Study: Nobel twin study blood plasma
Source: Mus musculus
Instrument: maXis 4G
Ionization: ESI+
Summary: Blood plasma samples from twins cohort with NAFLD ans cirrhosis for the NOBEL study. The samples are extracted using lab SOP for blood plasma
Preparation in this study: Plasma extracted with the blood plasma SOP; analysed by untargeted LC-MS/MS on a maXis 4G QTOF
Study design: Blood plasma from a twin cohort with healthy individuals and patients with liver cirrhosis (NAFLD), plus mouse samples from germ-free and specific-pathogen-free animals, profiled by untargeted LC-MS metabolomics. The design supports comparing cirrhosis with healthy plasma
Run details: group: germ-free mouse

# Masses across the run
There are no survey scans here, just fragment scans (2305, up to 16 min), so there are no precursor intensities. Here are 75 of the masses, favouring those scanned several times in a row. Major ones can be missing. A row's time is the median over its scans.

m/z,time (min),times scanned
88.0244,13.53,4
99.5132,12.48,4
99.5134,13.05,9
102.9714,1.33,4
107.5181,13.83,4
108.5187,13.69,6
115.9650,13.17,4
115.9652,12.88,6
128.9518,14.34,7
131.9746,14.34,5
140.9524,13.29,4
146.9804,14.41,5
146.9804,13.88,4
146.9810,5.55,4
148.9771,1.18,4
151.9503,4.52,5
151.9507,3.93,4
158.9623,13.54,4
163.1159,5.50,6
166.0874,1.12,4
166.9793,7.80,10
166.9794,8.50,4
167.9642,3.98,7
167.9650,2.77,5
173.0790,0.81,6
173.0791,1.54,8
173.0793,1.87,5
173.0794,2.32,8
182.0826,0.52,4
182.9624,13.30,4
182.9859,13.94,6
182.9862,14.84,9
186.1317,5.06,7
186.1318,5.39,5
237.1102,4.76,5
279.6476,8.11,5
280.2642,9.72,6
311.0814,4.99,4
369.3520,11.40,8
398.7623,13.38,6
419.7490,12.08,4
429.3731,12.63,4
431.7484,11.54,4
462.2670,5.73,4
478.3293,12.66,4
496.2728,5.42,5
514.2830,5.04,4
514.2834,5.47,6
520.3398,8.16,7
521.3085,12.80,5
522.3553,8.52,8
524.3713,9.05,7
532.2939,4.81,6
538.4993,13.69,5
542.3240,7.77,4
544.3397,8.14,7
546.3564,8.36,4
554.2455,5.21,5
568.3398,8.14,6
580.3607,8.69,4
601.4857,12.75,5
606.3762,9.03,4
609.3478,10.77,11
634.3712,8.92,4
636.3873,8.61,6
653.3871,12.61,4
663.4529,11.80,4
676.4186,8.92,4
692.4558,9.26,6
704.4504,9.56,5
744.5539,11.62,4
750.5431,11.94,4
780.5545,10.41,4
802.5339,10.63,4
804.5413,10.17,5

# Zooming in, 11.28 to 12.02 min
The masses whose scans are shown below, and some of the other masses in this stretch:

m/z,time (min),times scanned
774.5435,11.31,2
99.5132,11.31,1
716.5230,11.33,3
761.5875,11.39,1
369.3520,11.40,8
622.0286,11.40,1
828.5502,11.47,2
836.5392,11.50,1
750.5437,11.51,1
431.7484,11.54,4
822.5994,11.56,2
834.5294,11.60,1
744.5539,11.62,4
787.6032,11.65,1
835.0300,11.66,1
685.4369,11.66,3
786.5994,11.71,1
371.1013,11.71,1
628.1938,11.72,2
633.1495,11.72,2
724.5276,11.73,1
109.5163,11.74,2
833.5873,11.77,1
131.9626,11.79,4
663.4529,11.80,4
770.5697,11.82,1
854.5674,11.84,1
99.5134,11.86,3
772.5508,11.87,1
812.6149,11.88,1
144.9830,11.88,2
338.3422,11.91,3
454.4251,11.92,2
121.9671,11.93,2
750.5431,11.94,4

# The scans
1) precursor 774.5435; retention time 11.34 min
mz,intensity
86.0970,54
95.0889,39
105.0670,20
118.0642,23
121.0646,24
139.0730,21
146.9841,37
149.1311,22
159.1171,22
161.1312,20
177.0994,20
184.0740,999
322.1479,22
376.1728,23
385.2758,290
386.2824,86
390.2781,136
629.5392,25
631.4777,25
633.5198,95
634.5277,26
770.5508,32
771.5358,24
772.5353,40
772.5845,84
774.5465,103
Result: Tentative composition C45H77NO7P+. (p = 0.80).
Assigned peaks: 774.5465 = C45H77NO7P+ precursor; 184.0740 = C5H15NO4P+; 86.0970 = C5H12N+

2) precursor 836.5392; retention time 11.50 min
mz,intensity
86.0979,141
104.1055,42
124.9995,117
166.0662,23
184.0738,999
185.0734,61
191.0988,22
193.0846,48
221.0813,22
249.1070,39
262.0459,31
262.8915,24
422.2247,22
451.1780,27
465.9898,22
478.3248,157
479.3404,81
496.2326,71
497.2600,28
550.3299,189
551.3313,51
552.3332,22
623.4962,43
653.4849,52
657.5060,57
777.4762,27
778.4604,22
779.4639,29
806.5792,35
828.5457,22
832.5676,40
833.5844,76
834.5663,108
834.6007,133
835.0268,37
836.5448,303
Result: Tentatively CCCc1oc(CCCCCCCCC(=O)OCC(COP(=O)([O-])OCC[N+](C)(C)C)OC(=O)CCCC=CCC=CCC=CCC=CCCCCCO)c(C)c1C or a related isomer (C46H78NO10P, [M+H]+). This scan alone may not settle the call. (p = 0.51).
Assigned peaks: 836.5448 = C46H79NO10P+ precursor; 550.3299 = C30H49NO6P+; 496.2326 = C21H39NO10P+; 184.0738 = C5H15NO4P+; 124.9995 = C2H6O4P+

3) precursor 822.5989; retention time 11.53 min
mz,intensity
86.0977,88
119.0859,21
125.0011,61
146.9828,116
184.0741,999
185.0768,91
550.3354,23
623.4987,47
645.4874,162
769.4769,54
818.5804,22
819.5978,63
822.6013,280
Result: Ion C47H85NO8P+, likely [M+H]+ of C47H84NO8P; structure open. (p = 0.94).
Assigned peaks: 822.6013 = C47H85NO8P+ precursor; 645.4874 = C36H70O7P+ (loss of C11H15NO); 623.4987 = C34H72O7P+ (loss of C13H13NO); 184.0741 = C5H15NO4P+

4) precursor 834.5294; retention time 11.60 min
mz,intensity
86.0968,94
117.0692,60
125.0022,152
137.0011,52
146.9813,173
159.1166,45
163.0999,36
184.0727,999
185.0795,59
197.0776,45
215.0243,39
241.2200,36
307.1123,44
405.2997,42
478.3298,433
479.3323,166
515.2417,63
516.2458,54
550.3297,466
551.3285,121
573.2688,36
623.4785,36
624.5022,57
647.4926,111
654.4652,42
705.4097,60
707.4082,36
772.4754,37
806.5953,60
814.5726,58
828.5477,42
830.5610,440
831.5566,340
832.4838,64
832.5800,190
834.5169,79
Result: No formula scored well. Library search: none.

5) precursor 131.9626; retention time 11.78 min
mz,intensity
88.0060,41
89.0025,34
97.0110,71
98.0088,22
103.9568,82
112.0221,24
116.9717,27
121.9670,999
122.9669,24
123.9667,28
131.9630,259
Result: Likely inorganic or metal-containing ion. (p = 0.80)

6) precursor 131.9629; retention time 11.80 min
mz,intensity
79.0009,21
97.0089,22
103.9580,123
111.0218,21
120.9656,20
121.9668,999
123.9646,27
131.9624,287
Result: Likely inorganic or metal-containing ion. (p = 0.80)

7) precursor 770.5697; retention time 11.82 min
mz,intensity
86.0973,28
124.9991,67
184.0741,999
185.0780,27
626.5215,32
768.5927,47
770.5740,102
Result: Ion formula C43H81NO8P+; adduct and structure open. (p = 1.00). Likely class: Glycerophospholipids.
Assigned peaks: 770.5740 = C43H81NO8P+ precursor; 184.0741 = C5H15NO4P+; 124.9991 = C2H6O4P+

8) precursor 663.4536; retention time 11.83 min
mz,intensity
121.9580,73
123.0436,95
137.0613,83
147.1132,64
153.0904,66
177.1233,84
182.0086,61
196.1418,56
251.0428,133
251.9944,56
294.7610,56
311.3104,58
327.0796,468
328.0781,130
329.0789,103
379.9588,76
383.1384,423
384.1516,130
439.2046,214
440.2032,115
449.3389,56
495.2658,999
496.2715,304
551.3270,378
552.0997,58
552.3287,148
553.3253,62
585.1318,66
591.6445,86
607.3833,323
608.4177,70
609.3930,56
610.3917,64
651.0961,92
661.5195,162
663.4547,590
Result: Tentatively Tris(2,4-di-tert-butylphenyl)phosphate, CC(C)(C)c1ccc(OP(=O)(Oc2ccc(C(C)(C)C)cc2C(C)(C)C)Oc2ccc(C(C)(C)C)cc2C(C)(C)C)c(C(C)(C)C)c1 or a related isomer (C42H63O4P, [M+H]+).

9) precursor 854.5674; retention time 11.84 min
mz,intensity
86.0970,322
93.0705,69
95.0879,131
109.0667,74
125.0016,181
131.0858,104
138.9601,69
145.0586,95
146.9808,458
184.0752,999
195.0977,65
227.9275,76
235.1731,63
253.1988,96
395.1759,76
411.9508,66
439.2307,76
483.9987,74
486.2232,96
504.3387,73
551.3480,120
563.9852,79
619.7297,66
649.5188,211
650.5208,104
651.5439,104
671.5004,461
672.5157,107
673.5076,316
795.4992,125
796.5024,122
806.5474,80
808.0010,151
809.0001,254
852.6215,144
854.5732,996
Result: No formula scored well. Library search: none.

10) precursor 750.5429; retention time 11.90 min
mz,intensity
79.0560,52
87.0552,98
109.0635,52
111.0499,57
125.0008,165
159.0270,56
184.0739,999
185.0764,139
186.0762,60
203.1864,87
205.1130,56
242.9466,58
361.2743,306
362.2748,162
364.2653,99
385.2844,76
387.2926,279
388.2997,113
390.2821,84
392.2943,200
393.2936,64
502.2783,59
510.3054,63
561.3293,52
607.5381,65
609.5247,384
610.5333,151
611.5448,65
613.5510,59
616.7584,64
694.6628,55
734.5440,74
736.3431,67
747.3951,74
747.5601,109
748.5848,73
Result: Tentative composition C43H77NO7P+. (p = 0.82).
Assigned peaks: 610.5333 = C37H73NO3P+ (loss of C6H4O4); 609.5247 = C41H69O3+ (loss of C2H8NO4P); 388.2997 = C28H38N+; 387.2926 = C28H37N+•; 385.2844 = C22H42O3P+; 364.2653 = C25H34NO+; 361.2743 = C23H37O3+; 184.0739 = C5H15NO4P+

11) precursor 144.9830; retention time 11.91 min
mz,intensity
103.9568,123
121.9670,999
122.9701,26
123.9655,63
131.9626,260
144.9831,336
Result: Reads as chromium adduct ion (CrC2H7NO3+). This scan alone may not settle the call. (p = 0.84)

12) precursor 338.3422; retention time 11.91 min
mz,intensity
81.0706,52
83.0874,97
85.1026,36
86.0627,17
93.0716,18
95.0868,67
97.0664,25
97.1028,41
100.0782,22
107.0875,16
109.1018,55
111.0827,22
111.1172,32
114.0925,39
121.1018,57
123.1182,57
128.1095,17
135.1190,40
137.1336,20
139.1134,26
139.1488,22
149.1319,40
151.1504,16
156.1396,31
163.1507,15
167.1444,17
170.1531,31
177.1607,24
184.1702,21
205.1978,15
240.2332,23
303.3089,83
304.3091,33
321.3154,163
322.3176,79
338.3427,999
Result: Ion formula C22H44NO+; adduct and structure open. This scan alone may not settle the call.

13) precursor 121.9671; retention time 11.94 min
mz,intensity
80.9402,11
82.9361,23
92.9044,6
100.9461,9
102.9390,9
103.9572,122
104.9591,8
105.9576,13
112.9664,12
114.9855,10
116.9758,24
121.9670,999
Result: Likely inorganic or metal-containing ion. (p = 0.65)

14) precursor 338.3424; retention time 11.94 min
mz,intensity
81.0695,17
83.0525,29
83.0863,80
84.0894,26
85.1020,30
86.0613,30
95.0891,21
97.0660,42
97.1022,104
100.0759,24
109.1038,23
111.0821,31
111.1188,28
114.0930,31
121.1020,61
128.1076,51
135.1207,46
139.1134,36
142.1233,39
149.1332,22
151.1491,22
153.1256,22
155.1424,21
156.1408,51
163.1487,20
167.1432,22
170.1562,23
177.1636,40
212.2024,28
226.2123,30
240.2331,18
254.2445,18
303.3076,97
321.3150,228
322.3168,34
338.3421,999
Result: Ion formula C22H44NO+; adduct and structure open. This scan alone may not settle the call.

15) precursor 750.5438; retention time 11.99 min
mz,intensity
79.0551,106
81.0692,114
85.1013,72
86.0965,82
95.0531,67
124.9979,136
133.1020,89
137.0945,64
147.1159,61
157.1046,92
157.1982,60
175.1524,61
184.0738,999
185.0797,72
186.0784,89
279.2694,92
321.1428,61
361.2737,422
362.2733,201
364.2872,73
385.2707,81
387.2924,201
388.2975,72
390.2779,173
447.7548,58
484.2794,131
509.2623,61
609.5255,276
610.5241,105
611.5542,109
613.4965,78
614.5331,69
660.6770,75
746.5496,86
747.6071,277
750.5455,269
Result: Tentative composition C43H77NO7P+. (p = 0.87). Likely class: Glycerophospholipids.
Assigned peaks: 750.5455 = C43H77NO7P+ precursor; 613.4965 = C36H70O5P+ (loss of C7H7NO2); 609.5255 = C41H69O3+ (loss of C2H8NO4P); 387.2924 = C28H37N+•; 385.2707 = C18H42O6P+; 361.2737 = C23H37O3+; 279.2694 = C19H35O+; 184.0738 = C5H15NO4P+; 147.1159 = C11H15+; 133.1020 = C10H13+; 86.0965 = C5H12N+; 85.1013 = C6H13+; 81.0692 = C6H9+; 79.0551 = C6H7+

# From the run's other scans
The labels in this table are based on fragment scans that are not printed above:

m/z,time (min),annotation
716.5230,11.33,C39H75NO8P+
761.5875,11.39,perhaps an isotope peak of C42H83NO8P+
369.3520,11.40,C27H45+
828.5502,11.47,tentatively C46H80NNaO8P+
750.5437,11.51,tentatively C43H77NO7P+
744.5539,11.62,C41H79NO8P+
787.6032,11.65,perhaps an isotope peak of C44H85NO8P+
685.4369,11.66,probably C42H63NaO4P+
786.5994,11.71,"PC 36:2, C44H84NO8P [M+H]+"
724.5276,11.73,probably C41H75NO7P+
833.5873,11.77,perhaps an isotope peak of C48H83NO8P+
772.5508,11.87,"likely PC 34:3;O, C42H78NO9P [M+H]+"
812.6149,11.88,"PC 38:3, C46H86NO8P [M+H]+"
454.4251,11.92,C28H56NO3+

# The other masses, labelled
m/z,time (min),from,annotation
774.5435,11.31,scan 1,tentatively C45H77NO7P+
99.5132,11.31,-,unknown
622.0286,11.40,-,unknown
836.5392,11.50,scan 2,"tentatively CCCc1oc(CCCCCCCCC(=O)OCC(COP(=O)([O-])OCC[N+](C)(C)C)OC(=O)CCCC=CCC=CCC=CCC=CCCCCCO)c(C)c1C or an isomer, C46H78NO10P [M+H]+"
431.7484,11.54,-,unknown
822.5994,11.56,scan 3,probably C47H84NO8P [M+H]+
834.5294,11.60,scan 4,unknown
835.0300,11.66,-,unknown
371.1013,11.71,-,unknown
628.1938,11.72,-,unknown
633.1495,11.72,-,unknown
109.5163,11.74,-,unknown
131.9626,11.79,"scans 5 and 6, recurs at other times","probably an inorganic or metal-containing ion (perhaps background, or a peak's tail)"
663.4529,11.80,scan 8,"tentatively Tris(2,4-di-tert-butylphenyl)phosphate or an isomer, C42H63O4P [M+H]+, usually a lab contaminant"
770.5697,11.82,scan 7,C43H81NO8P+
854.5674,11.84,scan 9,unknown
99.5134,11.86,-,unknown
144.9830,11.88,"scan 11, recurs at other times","probably a chromium adduct ion (perhaps background, or a peak's tail)"
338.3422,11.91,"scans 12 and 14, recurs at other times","probably C22H44NO+ (perhaps background, or a peak's tail)"
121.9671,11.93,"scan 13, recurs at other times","probably an inorganic or metal-containing ion (perhaps background, or a peak's tail)"
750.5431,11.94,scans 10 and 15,tentatively C43H77NO7P+